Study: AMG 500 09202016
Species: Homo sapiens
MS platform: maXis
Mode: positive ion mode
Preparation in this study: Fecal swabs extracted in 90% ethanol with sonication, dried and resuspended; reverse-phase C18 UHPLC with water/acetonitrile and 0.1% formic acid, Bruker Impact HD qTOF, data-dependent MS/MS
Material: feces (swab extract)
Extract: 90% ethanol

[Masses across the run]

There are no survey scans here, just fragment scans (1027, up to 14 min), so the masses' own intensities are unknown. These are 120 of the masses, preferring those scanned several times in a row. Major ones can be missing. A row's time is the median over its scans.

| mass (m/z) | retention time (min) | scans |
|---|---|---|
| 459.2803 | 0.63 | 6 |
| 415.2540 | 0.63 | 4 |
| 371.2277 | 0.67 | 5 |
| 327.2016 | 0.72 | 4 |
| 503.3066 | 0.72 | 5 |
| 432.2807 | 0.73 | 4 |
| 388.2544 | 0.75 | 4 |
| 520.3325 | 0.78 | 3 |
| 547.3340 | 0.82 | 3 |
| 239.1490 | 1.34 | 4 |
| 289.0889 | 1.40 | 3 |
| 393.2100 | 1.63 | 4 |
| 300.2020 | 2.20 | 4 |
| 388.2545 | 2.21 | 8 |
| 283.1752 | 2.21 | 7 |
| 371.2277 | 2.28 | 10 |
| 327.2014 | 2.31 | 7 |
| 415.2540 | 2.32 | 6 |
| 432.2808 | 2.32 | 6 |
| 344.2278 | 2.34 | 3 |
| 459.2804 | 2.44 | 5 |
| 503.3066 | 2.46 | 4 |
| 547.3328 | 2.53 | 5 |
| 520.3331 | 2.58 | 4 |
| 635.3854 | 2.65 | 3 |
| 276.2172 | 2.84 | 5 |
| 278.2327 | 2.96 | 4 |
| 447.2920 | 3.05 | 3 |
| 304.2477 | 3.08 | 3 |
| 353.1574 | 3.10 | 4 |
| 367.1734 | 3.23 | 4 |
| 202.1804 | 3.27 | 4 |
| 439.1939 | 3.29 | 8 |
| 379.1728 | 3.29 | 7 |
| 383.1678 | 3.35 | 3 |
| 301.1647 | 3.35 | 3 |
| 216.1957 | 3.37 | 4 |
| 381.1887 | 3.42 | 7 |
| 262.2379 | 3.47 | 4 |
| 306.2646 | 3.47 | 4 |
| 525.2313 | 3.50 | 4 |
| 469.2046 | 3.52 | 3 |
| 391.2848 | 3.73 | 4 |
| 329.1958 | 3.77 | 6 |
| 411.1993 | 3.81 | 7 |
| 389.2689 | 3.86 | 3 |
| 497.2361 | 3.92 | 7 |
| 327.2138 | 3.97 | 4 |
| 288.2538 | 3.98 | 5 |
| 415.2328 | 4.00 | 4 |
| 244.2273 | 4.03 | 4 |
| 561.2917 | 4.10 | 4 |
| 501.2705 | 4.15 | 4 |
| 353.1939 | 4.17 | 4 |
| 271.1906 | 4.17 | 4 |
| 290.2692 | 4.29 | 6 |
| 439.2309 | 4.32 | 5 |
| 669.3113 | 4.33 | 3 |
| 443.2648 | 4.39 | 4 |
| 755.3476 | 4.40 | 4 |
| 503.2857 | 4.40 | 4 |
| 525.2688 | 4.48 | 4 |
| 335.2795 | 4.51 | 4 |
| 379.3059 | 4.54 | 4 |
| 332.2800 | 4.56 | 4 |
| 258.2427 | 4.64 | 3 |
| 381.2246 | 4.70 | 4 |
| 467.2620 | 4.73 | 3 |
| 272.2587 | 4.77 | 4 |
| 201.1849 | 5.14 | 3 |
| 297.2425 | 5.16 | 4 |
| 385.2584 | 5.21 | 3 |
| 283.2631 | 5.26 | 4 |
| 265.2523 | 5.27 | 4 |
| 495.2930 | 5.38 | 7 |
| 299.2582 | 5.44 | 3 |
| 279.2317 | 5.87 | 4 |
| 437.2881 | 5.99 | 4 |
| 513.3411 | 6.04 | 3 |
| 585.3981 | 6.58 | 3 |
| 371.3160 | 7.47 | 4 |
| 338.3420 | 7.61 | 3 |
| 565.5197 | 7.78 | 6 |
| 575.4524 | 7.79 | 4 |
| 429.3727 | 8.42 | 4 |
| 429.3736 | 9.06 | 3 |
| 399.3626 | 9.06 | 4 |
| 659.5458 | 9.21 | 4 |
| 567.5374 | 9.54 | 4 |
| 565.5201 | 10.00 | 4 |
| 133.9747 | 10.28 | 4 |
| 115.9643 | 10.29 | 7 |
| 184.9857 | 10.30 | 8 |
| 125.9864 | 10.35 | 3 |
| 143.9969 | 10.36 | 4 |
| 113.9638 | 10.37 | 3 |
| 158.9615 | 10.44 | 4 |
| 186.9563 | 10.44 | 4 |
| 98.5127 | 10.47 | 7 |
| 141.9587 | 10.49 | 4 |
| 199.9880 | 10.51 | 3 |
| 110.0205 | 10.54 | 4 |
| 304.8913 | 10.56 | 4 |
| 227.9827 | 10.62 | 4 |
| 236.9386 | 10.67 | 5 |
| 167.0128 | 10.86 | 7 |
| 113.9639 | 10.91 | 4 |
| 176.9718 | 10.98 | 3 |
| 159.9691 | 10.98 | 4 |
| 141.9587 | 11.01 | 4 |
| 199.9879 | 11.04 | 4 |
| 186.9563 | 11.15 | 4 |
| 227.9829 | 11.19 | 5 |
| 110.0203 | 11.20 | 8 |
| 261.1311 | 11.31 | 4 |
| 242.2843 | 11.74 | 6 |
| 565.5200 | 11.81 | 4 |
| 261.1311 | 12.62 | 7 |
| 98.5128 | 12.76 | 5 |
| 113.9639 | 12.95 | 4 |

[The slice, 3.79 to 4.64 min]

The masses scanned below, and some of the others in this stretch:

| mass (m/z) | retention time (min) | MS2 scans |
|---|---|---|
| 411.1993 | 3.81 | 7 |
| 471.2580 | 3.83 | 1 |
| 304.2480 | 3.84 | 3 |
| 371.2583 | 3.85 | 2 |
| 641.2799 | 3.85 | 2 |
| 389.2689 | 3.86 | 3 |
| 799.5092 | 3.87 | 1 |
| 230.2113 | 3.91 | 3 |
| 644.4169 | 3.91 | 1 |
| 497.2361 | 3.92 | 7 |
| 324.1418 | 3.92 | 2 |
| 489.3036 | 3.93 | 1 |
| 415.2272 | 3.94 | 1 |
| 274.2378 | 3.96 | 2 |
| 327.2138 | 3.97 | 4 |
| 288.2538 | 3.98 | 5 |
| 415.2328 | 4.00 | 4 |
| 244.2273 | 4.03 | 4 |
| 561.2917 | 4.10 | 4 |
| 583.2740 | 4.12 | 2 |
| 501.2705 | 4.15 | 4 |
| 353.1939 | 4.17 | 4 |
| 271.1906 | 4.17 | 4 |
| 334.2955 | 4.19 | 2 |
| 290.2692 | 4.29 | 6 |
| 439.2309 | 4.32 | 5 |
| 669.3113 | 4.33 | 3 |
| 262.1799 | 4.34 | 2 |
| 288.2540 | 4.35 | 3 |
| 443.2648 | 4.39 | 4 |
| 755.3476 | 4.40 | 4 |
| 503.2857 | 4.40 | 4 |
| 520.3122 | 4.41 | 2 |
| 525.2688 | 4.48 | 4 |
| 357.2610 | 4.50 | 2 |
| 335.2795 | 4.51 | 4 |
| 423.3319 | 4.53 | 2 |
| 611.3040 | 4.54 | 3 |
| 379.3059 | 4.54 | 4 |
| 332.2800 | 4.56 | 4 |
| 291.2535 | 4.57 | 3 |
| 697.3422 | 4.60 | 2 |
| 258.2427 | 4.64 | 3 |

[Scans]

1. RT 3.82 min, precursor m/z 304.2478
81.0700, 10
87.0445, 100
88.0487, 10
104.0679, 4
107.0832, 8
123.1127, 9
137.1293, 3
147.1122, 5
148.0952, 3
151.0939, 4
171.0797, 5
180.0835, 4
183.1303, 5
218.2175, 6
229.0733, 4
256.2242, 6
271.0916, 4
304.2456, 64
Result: Fragments with one fitting formula: 87.0445 C4H7O2+, 81.0700 C6H9+.

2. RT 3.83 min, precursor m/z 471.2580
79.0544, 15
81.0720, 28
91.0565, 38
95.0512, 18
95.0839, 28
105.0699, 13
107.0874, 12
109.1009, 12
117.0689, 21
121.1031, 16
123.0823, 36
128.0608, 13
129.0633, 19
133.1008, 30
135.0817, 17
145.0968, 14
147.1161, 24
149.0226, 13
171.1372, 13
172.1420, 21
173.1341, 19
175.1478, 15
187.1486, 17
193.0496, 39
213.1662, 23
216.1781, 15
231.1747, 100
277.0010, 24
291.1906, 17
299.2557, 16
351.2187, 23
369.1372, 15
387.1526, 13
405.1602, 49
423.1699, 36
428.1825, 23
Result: Tentative composition C24H39O9+. Some main peaks are unassigned, so the spectrum may be mixed.

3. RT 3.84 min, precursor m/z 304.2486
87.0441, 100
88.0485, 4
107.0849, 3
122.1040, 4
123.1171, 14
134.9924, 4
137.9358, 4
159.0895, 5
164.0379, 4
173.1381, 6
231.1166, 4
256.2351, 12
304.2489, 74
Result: Fragments with one fitting formula: 87.0441 C4H7O2+. Ranked ion formulas (unconfirmed): C16H34NO4+, score 0.43.

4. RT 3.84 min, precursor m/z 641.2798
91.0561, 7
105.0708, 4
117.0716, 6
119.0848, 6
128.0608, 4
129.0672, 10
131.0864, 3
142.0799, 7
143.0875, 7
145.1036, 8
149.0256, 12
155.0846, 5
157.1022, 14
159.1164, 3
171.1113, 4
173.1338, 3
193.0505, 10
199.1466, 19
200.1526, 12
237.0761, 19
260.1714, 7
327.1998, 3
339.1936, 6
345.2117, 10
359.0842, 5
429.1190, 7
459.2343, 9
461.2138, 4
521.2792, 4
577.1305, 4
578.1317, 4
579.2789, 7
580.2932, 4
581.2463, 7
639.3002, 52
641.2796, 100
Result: Fragments with one fitting formula: 159.1164 C12H15+, 157.1022 C12H13+, 131.0864 C10H11+, 105.0708 C8H9+.

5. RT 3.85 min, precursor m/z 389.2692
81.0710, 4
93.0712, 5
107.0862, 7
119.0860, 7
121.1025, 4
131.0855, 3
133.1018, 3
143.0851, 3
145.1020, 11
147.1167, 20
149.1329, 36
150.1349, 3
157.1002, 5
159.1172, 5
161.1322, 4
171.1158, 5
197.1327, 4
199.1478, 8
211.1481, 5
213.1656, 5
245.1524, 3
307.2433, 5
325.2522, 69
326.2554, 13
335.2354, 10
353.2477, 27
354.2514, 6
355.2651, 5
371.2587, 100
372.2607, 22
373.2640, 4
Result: [M+H]+ of C24H36O4; a weak lead is 3,12-Diketocholanic acid, CC(CCC(=O)O)C1CCC2C3CCC4CC(=O)CCC4(C)C3CC(=O)C12C or something close to it. Class: Steroids and steroid derivatives.
Annotated peaks:
  371.2587: C24H35O3+ loss of H2O
  353.2477: C24H33O2+ loss of 2 H2O
  335.2354: C24H31O+ loss of 3 H2O
  325.2522: C23H33O+ loss of CH2O2 + H2O
  307.2433: C23H31+
  211.1481: C16H19+
  199.1478: C15H19+
  197.1327: C15H17+
  171.1158: C13H15+
  161.1322: C12H17+
  159.1172: C12H15+
  149.1329: C11H17+
  147.1167: C11H15+
  145.1020: C11H13+
  119.0860: C9H11+
  107.0862: C8H11+
Candidates for C24H36O4 [M+H]+, with the chance of each:
  3,12-Diketocholanic acid, CC(CCC(=O)O)C1CCC2C3CCC4CC(=O)CCC4(C)C3CC(=O)C12C 32%
  7,12-Dioxo-5beta-cholan-24-oic acid, CC(CCC(=O)O)C1CCC2C3C(=O)CC4CCCCC4(C)C3CC(=O)C12C 5%
  something else 63%

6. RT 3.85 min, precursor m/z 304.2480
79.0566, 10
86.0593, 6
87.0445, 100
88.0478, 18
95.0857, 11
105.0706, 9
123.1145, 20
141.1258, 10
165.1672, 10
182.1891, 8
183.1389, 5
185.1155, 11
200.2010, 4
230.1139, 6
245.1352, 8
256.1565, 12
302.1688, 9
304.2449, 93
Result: Fragments with one fitting formula: 95.0857 C7H11+, 87.0445 C4H7O2+, 86.0593 C4H8NO+. Ranked ion formulas (unconfirmed): C16H34NO4+, score 0.21.

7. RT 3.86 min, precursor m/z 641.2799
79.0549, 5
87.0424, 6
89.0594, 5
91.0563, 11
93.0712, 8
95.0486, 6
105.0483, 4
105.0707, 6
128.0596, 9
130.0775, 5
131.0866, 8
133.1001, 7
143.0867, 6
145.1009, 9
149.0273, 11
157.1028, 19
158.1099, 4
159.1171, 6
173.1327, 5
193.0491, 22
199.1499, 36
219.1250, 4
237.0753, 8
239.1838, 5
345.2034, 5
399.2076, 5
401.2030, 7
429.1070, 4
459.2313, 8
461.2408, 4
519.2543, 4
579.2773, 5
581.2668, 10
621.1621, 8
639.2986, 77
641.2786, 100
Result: Fragments with one fitting formula: 173.1327 C13H17+, 159.1171 C12H15+, 145.1009 C11H13+, 143.0867 C11H11+, 131.0866 C10H11+, 105.0707 C8H9+, 89.0594 C4H9O2+, 79.0549 C6H7+.

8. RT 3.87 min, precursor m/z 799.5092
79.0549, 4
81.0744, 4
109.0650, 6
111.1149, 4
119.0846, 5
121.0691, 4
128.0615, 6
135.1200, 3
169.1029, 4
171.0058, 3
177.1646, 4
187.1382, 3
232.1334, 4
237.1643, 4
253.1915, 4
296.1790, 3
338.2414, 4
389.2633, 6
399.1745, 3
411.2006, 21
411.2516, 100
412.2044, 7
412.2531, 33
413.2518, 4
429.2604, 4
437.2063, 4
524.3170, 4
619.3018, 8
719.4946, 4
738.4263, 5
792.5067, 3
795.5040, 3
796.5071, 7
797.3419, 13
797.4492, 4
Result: Elutes with scan 5, and together they fit one molecule, C24H36O4, as [M+H]+ there and [2M+Na]+ here. So this ion is probably C48H72NaO8+.
Annotated peaks:
  119.0846: C9H11+
  109.0650: C7H9O+

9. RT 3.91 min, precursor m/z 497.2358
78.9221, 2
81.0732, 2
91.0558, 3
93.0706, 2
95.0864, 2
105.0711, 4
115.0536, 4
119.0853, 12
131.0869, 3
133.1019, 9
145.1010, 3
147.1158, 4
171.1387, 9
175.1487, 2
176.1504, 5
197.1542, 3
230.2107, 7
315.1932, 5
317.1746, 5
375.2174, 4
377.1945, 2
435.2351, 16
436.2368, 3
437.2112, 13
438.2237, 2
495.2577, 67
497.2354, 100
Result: Tentative composition C23H38NaO10+.

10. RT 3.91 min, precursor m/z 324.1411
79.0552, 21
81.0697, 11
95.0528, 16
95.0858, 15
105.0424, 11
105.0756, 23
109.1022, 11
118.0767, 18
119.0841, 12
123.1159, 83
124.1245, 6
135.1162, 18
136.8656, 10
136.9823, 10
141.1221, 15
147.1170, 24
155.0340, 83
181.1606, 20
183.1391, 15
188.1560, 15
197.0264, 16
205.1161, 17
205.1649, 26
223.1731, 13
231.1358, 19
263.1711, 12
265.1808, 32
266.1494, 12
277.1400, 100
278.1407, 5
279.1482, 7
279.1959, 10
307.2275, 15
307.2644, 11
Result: Tentative composition C14H23NNaO6+. The call may need more than this one scan.

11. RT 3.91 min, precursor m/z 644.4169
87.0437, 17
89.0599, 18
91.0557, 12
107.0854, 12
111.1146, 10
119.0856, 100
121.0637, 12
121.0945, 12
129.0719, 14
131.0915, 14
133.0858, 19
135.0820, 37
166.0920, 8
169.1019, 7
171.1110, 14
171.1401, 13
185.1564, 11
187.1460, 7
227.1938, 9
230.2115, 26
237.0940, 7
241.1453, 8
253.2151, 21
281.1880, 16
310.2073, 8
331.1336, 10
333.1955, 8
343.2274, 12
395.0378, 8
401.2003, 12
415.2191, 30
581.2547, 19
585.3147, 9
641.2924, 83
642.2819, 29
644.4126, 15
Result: Fragments with one fitting formula: 169.1019 C13H13+, 119.0856 C9H11+, 107.0854 C8H11+, 89.0599 C4H9O2+, 87.0437 C4H7O2+.

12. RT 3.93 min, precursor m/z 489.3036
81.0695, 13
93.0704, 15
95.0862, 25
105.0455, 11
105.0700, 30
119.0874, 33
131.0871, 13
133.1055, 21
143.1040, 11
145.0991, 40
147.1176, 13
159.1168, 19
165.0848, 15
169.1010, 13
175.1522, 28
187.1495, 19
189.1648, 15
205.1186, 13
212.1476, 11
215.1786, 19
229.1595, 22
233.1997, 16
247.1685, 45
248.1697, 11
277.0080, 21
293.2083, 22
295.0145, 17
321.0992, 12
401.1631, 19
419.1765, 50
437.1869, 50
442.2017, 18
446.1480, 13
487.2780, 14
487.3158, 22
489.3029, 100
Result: Fragments with one fitting formula: 169.1010 C13H13+, 159.1168 C12H15+, 147.1176 C11H15+, 105.0700 C8H9+, 95.0862 C7H11+, 93.0704 C7H9+, 81.0695 C6H9+.

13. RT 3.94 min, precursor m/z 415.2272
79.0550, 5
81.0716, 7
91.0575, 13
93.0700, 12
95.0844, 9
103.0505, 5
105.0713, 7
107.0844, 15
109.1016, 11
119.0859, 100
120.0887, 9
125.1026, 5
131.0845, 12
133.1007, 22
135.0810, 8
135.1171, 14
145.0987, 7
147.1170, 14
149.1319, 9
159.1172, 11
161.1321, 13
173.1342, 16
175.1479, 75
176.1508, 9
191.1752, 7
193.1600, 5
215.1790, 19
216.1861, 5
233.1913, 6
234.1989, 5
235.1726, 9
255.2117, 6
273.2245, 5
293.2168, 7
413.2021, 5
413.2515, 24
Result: Fragments with one fitting formula: 161.1321 C12H17+, 159.1172 C12H15+, 149.1319 C11H17+, 147.1170 C11H15+, 135.1171 C10H15+, 135.0810 C9H11O+, 133.1007 C10H13+, 119.0859 C9H11+, 109.1016 C8H13+, 93.0700 C7H9+.

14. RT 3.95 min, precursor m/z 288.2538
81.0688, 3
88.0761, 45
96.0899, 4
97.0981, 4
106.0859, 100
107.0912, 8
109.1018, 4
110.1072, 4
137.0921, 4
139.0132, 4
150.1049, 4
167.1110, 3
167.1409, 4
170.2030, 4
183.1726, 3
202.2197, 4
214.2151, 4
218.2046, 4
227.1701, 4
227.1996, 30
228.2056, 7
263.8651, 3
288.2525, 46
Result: Likely formula C16H33NO3 ([M+H]+, ion C16H34NO3+). Class: Carboxylic acids and derivatives. This scan alone may not settle the call.
Annotated peaks:
  288.2525: C16H34NO3+ (precursor)
  227.1996: C14H27O2+ loss of C2H7NO
  106.0859: C4H12NO2+
  88.0761: C4H10NO+

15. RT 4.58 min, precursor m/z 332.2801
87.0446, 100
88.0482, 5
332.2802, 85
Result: Tentative composition C18H38NO4+.
Annotated peaks:
  332.2802: C18H38NO4+ (precursor)
  87.0446: C4H7O2+

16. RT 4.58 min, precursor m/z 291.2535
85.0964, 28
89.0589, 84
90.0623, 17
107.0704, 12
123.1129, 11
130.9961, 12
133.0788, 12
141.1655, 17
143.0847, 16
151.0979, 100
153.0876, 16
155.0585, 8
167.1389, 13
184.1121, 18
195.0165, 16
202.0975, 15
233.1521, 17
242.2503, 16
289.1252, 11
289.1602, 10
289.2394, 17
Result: Likely formula C16H34O4 ([M+H]+, ion C16H35O4+).

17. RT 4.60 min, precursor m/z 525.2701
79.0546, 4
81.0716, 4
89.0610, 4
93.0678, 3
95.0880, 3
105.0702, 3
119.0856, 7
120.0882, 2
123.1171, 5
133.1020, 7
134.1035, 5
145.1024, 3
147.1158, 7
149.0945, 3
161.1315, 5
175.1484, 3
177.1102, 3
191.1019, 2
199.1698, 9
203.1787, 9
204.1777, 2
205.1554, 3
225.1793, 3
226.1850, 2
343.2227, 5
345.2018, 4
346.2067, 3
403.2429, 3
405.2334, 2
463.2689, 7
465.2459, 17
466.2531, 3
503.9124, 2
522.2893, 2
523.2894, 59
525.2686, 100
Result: Fragments with one fitting formula: 133.1020 C10H13+, 123.1171 C9H15+, 119.0856 C9H11+, 105.0702 C8H9+, 79.0546 C6H7+.

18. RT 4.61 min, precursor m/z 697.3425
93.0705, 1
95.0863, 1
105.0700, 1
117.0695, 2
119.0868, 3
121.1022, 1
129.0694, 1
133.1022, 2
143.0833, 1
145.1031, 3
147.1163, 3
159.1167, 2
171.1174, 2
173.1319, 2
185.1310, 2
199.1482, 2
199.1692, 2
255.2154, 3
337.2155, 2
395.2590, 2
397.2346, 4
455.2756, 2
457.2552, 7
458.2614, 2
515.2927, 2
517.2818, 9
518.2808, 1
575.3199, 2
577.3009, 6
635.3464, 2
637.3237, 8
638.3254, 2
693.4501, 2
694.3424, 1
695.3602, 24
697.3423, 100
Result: Tentative composition C35H53O14+. This scan alone may not settle the call.

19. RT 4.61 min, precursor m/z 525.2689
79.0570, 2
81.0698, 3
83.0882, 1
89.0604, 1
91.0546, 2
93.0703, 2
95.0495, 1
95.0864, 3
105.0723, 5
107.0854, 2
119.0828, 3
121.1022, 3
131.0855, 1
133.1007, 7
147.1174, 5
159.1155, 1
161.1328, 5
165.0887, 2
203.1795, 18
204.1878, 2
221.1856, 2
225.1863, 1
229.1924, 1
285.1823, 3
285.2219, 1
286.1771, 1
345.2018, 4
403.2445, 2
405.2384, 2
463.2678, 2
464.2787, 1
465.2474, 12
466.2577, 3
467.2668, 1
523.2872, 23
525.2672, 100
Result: Precursor loses C2H4O2 to 465.2474. Fragments with one fitting formula: 161.1328 C12H17+, 147.1174 C11H15+, 133.1007 C10H13+, 131.0855 C10H11+, 121.1022 C9H13+, 107.0854 C8H11+, 95.0864 C7H11+, 93.0703 C7H9+, 91.0546 C7H7+, 89.0604 C4H9O2+, 81.0698 C6H9+.

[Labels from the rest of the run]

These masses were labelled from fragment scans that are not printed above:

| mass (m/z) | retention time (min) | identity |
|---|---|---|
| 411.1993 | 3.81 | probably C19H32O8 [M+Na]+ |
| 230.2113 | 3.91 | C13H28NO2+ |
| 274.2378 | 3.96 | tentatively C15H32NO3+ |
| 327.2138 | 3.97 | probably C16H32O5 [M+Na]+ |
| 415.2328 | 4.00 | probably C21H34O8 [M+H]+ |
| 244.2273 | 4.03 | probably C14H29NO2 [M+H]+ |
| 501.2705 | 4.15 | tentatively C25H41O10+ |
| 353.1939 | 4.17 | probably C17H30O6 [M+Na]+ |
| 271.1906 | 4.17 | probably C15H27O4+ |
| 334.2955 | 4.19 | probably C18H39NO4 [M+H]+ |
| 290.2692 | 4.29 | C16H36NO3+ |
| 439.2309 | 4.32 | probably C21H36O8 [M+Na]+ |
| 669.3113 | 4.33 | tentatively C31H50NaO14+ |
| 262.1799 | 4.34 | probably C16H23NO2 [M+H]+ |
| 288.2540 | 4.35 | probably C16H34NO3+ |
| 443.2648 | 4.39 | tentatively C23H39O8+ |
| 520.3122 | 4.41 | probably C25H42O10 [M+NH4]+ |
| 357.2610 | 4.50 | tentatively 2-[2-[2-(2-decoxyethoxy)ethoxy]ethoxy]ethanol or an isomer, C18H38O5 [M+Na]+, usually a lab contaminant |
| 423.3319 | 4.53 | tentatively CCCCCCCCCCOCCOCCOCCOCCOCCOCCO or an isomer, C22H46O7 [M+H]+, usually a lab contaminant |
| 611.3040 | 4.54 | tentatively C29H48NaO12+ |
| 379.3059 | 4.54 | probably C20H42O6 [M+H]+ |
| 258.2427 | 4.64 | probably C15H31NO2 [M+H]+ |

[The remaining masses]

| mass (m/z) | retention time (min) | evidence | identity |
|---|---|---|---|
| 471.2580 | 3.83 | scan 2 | tentatively C24H39O9+ (the spectrum may be mixed) |
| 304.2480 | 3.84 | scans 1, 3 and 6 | unknown |
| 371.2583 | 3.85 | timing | probably [M+H-H2O]+ of the molecule that gives 389.2689 (tentatively 3,12-Diketocholanic acid or an isomer) |
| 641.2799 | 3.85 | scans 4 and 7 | unknown |
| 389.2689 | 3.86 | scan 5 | tentatively 3,12-Diketocholanic acid or an isomer, C24H36O4 [M+H]+ |
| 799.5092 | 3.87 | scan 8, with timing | probably [2M+Na]+ of the molecule that gives 389.2689 (tentatively 3,12-Diketocholanic acid or an isomer) |
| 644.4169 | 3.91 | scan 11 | unknown |
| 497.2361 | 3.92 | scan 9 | tentatively C23H38NaO10+ |
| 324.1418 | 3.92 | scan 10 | tentatively C14H23NNaO6+ |
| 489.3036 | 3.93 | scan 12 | unknown |
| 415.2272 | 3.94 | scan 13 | unknown |
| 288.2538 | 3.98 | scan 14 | probably C16H33NO3 [M+H]+ |
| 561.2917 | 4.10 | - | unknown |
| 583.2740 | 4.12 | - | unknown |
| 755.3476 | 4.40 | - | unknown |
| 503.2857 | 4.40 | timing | probably [M+H]+ of the molecule that gives 520.3122 (C25H42O10) |
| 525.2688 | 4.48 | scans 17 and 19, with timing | probably [M+Na]+ of the molecule that gives 520.3122 (C25H42O10) |
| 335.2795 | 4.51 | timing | probably [M+H]+ of the molecule that gives 357.2610 (C18H38O5), usually a lab contaminant |
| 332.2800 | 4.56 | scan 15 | tentatively C18H38NO4+ |
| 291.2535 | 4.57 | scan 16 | probably C16H34O4 [M+H]+ |
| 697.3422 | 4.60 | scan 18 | tentatively C35H53O14+ |

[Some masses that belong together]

- At 3.86 min, 3 masses probably come from one molecule, tentatively 3,12-Diketocholanic acid or an isomer (C24H36O4): 389.2689 [M+H]+, 371.2583 [M+H-H2O]+ and 799.5092 [2M+Na]+.
- At 4.41 min, 3 masses probably come from one molecule, C25H42O10: 520.3122 [M+NH4]+, 503.2857 [M+H]+ and 525.2688 [M+Na]+.
- At 4.50 min, 2 masses probably come from one molecule, tentatively 2-[2-[2-(2-decoxyethoxy)ethoxy]ethoxy]ethanol or an isomer (C18H38O5), usually a lab contaminant: 357.2610 [M+Na]+ and 335.2795 [M+H]+.